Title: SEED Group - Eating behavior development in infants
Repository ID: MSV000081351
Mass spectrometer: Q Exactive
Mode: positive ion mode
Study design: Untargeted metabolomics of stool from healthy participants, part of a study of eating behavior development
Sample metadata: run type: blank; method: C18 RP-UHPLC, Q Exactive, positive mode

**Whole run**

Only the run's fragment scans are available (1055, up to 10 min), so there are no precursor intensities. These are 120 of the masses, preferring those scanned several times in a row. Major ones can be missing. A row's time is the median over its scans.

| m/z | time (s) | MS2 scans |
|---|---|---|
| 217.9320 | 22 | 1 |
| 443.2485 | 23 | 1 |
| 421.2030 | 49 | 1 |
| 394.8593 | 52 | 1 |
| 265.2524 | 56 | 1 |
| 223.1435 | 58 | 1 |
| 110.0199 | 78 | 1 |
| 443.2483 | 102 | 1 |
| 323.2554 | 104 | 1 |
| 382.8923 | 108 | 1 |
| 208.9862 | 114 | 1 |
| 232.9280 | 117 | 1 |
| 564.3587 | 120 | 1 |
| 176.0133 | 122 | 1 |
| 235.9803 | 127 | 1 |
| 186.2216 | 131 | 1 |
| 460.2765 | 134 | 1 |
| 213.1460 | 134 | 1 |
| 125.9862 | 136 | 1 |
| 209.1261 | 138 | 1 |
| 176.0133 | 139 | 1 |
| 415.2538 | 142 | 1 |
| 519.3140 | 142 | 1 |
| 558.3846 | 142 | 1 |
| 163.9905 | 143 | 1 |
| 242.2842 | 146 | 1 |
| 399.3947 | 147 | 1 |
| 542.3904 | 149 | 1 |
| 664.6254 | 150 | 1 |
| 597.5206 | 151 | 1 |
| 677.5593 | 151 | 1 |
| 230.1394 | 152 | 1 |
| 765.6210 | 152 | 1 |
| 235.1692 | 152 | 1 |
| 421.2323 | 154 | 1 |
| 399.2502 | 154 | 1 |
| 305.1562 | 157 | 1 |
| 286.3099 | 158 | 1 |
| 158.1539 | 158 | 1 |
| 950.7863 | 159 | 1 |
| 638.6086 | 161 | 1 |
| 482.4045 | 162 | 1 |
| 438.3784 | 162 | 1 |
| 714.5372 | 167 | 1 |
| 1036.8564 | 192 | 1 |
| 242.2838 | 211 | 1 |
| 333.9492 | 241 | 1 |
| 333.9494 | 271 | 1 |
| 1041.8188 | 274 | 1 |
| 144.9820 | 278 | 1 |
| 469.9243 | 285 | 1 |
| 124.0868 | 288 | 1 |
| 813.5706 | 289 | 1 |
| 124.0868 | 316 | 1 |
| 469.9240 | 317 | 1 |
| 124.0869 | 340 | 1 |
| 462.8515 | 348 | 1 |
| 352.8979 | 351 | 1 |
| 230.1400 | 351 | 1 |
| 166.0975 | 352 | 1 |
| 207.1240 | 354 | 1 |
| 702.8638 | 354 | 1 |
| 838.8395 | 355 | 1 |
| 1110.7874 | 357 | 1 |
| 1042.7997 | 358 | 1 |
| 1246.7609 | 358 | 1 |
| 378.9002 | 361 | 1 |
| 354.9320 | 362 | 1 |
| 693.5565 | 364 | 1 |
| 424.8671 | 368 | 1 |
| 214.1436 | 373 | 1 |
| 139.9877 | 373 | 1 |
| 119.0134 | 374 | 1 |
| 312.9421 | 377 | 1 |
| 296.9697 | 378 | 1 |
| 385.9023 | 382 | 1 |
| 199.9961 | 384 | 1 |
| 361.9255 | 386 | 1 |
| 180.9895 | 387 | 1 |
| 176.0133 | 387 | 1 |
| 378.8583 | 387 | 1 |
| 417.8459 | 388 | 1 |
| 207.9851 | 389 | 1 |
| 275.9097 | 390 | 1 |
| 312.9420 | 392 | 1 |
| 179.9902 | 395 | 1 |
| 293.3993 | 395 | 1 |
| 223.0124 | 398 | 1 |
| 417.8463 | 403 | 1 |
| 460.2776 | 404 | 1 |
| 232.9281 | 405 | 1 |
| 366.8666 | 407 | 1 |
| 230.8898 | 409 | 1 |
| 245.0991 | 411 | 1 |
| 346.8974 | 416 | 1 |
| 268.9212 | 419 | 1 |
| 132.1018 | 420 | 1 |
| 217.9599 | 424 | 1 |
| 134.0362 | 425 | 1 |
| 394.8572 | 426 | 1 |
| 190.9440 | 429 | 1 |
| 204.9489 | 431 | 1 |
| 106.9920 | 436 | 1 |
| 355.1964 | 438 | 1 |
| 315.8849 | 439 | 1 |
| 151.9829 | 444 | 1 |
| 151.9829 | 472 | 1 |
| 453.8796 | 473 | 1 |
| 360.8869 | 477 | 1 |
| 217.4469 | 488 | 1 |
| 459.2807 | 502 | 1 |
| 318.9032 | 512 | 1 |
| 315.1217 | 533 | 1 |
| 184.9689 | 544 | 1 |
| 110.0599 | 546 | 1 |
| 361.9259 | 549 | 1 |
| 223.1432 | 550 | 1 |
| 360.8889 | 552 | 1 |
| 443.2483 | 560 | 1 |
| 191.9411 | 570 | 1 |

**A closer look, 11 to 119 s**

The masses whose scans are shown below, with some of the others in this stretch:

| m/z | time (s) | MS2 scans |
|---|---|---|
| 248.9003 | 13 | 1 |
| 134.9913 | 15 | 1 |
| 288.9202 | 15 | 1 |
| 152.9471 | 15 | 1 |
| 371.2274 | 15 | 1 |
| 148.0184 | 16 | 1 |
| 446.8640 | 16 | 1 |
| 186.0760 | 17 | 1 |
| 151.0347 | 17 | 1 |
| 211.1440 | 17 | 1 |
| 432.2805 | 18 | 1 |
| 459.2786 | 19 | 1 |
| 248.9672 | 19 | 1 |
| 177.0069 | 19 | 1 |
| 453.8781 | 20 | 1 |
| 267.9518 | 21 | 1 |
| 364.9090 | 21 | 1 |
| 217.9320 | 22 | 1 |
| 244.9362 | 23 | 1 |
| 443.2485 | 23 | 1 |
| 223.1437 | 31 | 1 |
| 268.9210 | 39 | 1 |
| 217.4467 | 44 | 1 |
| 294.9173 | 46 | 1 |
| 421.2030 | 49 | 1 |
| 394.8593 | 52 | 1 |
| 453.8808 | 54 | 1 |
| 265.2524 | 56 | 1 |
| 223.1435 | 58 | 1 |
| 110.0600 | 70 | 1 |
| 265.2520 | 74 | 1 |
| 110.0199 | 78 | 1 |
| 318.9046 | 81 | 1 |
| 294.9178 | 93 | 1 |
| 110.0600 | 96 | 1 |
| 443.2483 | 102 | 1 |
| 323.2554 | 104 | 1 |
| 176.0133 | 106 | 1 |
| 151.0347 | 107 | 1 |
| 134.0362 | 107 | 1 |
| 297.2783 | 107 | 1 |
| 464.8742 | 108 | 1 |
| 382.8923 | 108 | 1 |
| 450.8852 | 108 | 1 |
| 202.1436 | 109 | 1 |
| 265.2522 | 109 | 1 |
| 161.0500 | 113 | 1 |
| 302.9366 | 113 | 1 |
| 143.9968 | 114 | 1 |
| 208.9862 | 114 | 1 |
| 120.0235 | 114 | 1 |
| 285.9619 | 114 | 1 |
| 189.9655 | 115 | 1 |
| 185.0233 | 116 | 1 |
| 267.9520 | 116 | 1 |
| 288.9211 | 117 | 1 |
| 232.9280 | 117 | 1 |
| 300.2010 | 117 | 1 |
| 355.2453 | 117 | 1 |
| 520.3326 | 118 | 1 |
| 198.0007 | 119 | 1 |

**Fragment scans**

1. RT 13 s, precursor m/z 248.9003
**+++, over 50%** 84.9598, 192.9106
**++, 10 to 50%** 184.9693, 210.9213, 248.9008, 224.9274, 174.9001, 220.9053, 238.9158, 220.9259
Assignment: Reads as inorganic or metal-containing ion.

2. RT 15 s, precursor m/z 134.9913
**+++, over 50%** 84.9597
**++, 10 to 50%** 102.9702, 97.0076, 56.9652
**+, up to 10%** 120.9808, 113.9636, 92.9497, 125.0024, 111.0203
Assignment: Reads as inorganic or metal-containing ion. A better scan would help confirm this.

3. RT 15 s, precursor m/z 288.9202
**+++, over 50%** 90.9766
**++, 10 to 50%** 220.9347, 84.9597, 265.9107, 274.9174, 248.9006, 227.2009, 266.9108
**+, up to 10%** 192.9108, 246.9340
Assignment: Reads as inorganic or metal-containing ion.

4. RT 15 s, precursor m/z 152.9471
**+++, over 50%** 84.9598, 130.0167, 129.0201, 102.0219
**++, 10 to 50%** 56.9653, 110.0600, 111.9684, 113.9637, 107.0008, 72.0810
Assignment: No annotation.

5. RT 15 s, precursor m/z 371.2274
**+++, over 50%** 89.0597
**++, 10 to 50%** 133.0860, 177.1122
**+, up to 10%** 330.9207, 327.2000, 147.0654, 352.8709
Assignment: [M+H]+ of C16H34O9, probably Octaethylene glycol, OCCOCCOCCOCCOCCOCCOCCOCCO. Likely class: Organooxygen compounds.
Fragment ions:
- 89.0597 C4H9O2+
- 133.0860 C6H13O3+
- 147.0654 C6H11O4+
- 177.1122 C8H17O4+ (loss of C8H18O5)
- 327.2000 C14H31O8+ (loss of C2H4O)
Ranked candidates for C16H34O9 [M+H]+:
- Octaethylene glycol, OCCOCCOCCOCCOCCOCCOCCOCCO: 0.89
- other: 0.11

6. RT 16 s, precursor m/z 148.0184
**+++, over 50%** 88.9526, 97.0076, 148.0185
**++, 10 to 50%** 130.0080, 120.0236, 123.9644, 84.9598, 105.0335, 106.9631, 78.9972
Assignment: Mass differences fit H2O to 130.0080, CO to 120.0236.

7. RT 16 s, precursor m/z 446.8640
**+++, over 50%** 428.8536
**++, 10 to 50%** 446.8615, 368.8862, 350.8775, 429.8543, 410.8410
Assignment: Reads as inorganic or metal-containing ion.

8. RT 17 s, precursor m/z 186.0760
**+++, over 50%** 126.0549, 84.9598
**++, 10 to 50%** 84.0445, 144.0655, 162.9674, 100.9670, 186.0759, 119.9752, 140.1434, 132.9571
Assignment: Ion formula C8H12NO4+; adduct and structure open. Much of the strong signal is not assigned to this ion.

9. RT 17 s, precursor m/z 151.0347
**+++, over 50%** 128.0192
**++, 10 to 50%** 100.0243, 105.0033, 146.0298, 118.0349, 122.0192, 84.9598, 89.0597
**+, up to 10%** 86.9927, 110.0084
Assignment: Likely magnesium adduct ion: MgC5H7N2O2+. A better scan would help confirm this.

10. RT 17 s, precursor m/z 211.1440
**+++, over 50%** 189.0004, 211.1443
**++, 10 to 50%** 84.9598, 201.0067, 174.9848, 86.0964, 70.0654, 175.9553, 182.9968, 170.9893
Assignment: C11H19N2O2+; most likely C11H18N2O2 as [M+H]+. No structure assigned. Much of the strong signal is not assigned to this ion.

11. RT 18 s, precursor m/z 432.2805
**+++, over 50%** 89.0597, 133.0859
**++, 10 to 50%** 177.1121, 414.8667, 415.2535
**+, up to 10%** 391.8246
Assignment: [M+NH4]+ of C18H38O10, probably Nonaethylene glycol, OCCOCCOCCOCCOCCOCCOCCOCCOCCO. Likely class: Organooxygen compounds.
Fragment ions:
- 89.0597 C4H9O2+
- 133.0859 C6H13O3+
- 177.1121 C8H17O4+
- 415.2535 C18H39O10+ (loss of NH3)
Ranked candidates for C18H38O10 [M+NH4]+:
- Nonaethylene glycol, OCCOCCOCCOCCOCCOCCOCCOCCOCCO: 0.86
- other: 0.14

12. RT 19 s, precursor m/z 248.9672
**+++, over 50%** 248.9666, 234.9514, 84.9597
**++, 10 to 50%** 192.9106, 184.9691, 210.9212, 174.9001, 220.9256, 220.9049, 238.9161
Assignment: Reads as inorganic or metal-containing ion.

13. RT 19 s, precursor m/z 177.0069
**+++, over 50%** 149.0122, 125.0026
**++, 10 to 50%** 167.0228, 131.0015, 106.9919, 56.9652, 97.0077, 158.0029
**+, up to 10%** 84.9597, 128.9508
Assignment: Likely calcium adduct ion: CaC4H9O5+.

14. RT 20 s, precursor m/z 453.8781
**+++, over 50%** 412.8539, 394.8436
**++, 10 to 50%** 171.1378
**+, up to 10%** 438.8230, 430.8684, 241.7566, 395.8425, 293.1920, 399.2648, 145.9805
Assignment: Reads as inorganic or metal-containing ion.

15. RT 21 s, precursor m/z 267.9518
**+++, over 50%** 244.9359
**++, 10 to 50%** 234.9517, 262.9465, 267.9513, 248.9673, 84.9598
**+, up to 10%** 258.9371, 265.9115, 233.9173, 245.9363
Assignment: Reads as inorganic or metal-containing ion.

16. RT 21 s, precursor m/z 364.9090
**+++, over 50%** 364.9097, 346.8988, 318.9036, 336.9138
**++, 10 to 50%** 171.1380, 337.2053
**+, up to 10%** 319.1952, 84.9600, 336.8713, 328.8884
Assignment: Reads as inorganic or metal-containing ion.

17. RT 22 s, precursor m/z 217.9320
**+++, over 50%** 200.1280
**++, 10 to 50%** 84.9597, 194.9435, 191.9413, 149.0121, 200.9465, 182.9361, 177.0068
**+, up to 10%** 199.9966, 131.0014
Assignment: Reads as inorganic or metal-containing ion.

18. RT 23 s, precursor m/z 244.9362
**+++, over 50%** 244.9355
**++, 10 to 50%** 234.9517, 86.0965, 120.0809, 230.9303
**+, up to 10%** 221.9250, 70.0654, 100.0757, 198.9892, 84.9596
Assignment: Reads as inorganic or metal-containing ion. A better scan would help confirm this.

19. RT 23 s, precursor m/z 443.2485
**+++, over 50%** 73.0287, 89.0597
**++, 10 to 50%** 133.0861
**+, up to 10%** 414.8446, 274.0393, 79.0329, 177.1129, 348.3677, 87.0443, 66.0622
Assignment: C19H39O11+; most likely C19H38O11 as [M+H]+. No structure assigned.
Fragment ions:
- 73.0287 C3H5O2+
- 87.0443 C4H7O2+
- 89.0597 C4H9O2+
- 133.0861 C6H13O3+
- 177.1129 C8H17O4+
Ranked candidates for C19H38O11 [M+H]+:
- O=COCCOCCOCCOCCOCCOCCOCCOCCOCCO (in silico): 0.17
- O=C(O)CCOCCOCCOCCOCCOCCOCCOCCOCCO: 0.05
- other: 0.78

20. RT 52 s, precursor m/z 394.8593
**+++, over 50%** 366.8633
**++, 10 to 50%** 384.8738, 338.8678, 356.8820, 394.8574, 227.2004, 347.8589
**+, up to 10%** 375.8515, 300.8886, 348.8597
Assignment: Reads as inorganic or metal-containing ion.

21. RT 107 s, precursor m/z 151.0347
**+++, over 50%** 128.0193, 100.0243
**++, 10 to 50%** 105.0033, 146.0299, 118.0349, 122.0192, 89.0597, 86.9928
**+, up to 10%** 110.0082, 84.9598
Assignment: Likely magnesium adduct ion: MgC5H7N2O2+. A better scan would help confirm this.

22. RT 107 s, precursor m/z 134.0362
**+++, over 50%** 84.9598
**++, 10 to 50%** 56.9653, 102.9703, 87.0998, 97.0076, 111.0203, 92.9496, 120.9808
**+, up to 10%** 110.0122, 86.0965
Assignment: Likely calcium adduct ion: CaC2H10N2O2+.

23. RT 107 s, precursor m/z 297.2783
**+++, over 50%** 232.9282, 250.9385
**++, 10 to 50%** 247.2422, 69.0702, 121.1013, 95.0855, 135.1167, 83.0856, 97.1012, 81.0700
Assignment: Ion formula C19H37O2+; adduct and structure open.
Fragment ions:
- 69.0702 C5H9+
- 81.0700 C6H9+
- 83.0856 C6H11+
- 95.0855 C7H11+
- 97.1012 C7H13+
- 121.1013 C9H13+
- 135.1167 C10H15+
- 247.2422 C18H31+

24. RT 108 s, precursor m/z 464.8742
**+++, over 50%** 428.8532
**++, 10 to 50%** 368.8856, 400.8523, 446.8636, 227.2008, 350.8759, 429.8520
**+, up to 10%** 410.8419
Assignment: Reads as inorganic or metal-containing ion.

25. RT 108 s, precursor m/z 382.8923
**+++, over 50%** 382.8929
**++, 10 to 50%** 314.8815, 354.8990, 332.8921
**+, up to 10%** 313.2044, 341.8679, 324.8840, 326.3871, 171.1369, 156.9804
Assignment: Reads as inorganic or metal-containing ion. A better scan would help confirm this.

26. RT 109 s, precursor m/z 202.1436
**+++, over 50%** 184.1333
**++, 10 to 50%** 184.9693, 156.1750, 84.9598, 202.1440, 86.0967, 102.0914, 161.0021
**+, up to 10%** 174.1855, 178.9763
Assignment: Ion formula probably C10H20NO3+.
Fragment ions:
- 86.0967 C5H12N+ (loss of C5H8O3)
- 102.0914 C5H12NO+ (loss of C5H8O2)
- 184.1333 C10H18NO2+ (loss of H2O)
- 202.1440 C10H20NO3+ (precursor)

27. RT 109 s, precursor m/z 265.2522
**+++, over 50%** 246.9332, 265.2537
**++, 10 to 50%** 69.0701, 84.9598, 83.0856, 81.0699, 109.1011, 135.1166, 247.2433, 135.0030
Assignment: Ion formula C18H33O+; adduct and structure open. Likely class: Fatty Acyls. A better scan would help confirm this.
Fragment ions:
- 69.0701 C5H9+ (loss of C13H24O)
- 81.0699 C6H9+ (loss of C12H24O)
- 83.0856 C6H11+ (loss of C12H22O)
- 109.1011 C8H13+ (loss of C10H20O)
- 135.1166 C10H15+ (loss of C8H18O)
- 265.2537 C18H33O+ (precursor)

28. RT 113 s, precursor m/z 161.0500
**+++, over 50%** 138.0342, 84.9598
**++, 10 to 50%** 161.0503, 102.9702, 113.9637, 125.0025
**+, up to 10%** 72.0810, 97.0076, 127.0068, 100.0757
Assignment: Low-mass fragments fit 100.0757 C5H10NO+.

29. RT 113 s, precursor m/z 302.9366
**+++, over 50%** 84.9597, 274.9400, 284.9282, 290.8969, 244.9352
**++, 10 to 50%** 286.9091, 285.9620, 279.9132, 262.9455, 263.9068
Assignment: Reads as inorganic or metal-containing ion.

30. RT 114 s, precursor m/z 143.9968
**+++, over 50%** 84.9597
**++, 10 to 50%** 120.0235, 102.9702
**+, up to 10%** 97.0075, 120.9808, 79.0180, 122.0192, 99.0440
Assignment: Reads as inorganic or metal-containing ion. A better scan would help confirm this.

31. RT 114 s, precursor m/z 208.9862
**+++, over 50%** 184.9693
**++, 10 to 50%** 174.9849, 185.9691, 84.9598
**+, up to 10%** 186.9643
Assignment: Reads as inorganic or metal-containing ion.

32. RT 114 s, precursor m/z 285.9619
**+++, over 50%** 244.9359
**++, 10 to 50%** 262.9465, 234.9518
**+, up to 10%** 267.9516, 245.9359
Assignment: Reads as inorganic or metal-containing ion.

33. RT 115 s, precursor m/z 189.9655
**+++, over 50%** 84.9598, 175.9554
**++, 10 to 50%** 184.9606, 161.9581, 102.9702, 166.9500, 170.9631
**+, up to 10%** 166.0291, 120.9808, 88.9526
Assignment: Reads as inorganic or metal-containing ion.

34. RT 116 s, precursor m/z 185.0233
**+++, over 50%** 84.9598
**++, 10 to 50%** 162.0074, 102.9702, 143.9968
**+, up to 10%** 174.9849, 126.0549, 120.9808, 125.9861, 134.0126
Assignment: Likely calcium adduct ion: CaC5H9N2O3+.

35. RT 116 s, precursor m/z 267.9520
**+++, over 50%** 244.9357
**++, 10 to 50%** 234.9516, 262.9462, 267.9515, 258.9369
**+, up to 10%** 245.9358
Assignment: Reads as inorganic or metal-containing ion.

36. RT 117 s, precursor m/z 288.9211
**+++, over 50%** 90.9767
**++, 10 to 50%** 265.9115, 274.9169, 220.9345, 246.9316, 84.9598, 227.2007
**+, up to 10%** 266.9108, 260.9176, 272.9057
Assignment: Reads as inorganic or metal-containing ion.

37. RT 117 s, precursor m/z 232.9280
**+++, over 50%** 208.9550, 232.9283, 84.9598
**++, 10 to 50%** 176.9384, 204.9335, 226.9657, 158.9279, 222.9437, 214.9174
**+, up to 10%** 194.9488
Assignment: Reads as inorganic or metal-containing ion.

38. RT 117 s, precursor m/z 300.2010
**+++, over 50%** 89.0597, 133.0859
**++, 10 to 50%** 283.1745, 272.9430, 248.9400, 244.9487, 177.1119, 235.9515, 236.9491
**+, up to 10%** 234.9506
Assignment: Ion formula probably C12H30NO7+.
Fragment ions:
- 89.0597 C4H9O2+
- 133.0859 C6H13O3+
- 283.1745 C12H27O7+ (loss of NH3)

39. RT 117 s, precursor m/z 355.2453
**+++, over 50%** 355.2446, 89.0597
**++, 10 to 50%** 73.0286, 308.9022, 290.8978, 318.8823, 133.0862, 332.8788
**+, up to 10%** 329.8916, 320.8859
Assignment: Low-mass fragments fit 133.0862 C6H13O3+, 89.0597 C4H9O2+, 73.0286 C3H5O2+. Commonly read as 133.0862 (polyethylene glycol unit), 89.0597 (polyethylene glycol unit), though other structures fit.

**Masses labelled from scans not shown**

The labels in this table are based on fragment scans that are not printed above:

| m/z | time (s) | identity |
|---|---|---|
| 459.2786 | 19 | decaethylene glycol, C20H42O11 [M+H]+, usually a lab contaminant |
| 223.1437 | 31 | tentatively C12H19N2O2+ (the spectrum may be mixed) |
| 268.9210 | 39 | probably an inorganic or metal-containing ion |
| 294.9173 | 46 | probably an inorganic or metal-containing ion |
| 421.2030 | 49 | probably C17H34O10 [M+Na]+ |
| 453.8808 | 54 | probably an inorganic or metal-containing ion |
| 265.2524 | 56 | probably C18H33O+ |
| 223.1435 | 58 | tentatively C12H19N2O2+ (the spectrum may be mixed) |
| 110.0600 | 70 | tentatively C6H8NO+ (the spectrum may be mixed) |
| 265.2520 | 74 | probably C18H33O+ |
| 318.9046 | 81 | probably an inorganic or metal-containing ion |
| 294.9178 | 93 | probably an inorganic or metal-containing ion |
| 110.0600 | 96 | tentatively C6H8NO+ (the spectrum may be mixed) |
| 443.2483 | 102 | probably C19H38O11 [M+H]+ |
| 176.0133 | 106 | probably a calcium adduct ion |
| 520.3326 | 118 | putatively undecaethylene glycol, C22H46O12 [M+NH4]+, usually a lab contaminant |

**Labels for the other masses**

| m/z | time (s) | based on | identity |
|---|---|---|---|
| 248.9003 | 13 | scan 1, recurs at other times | probably an inorganic or metal-containing ion (perhaps background, or a peak's tail) |
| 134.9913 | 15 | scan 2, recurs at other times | probably an inorganic or metal-containing ion (perhaps background, or a peak's tail) |
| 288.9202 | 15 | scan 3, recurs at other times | probably an inorganic or metal-containing ion (perhaps background, or a peak's tail) |
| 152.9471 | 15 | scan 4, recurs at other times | unknown (perhaps background, or a peak's tail) |
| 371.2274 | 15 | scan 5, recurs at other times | likely Octaethylene glycol, C16H34O9 [M+H]+, usually a lab contaminant (perhaps background, or a peak's tail) |
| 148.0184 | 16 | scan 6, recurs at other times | unknown (perhaps background, or a peak's tail) |
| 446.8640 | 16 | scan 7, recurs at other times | probably an inorganic or metal-containing ion (perhaps background, or a peak's tail) |
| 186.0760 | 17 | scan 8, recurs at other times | probably C8H12NO4+ (the spectrum may be mixed) (perhaps background, or a peak's tail) |
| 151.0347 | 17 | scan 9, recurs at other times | probably a magnesium adduct ion (perhaps background, or a peak's tail) |
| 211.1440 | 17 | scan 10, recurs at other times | probably C11H18N2O2 [M+H]+ (the spectrum may be mixed) (perhaps background, or a peak's tail) |
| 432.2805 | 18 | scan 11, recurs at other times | likely Nonaethylene glycol, C18H38O10 [M+NH4]+, usually a lab contaminant (perhaps background, or a peak's tail) |
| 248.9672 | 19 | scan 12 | probably an inorganic or metal-containing ion |
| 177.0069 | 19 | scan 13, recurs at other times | probably a calcium adduct ion (perhaps background, or a peak's tail) |
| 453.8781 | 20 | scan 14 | probably an inorganic or metal-containing ion |
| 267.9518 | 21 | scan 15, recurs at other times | probably an inorganic or metal-containing ion (perhaps background, or a peak's tail) |
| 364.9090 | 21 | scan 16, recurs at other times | probably an inorganic or metal-containing ion (perhaps background, or a peak's tail) |
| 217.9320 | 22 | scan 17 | probably an inorganic or metal-containing ion |
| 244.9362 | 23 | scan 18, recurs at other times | probably an inorganic or metal-containing ion (perhaps background, or a peak's tail) |
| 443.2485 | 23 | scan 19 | probably C19H38O11 [M+H]+ |
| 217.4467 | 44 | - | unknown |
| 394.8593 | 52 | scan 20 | probably an inorganic or metal-containing ion |
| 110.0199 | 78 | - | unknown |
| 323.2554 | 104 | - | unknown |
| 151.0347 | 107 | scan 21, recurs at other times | probably a magnesium adduct ion (perhaps background, or a peak's tail) |
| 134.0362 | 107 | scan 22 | probably a calcium adduct ion |
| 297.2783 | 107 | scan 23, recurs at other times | C19H37O2+ (perhaps background, or a peak's tail) |
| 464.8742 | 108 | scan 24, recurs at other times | probably an inorganic or metal-containing ion (perhaps background, or a peak's tail) |
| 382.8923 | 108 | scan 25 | probably an inorganic or metal-containing ion |
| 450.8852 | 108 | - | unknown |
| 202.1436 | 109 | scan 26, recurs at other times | tentatively C10H20NO3+ (perhaps background, or a peak's tail) |
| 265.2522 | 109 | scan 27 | probably C18H33O+ |
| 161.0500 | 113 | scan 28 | unknown |
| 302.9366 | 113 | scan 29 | probably an inorganic or metal-containing ion |
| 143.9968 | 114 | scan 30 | probably an inorganic or metal-containing ion |
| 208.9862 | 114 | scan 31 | probably an inorganic or metal-containing ion |
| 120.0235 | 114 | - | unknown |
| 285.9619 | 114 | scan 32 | probably an inorganic or metal-containing ion |
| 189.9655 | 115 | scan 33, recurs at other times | probably an inorganic or metal-containing ion (perhaps background, or a peak's tail) |
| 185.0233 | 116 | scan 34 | probably a calcium adduct ion |
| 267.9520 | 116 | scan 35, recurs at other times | probably an inorganic or metal-containing ion (perhaps background, or a peak's tail) |
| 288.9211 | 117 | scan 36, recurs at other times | probably an inorganic or metal-containing ion (perhaps background, or a peak's tail) |
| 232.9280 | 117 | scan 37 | probably an inorganic or metal-containing ion |
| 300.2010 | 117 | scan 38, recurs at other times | tentatively C12H30NO7+ (perhaps background, or a peak's tail) |
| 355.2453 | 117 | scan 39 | unknown |
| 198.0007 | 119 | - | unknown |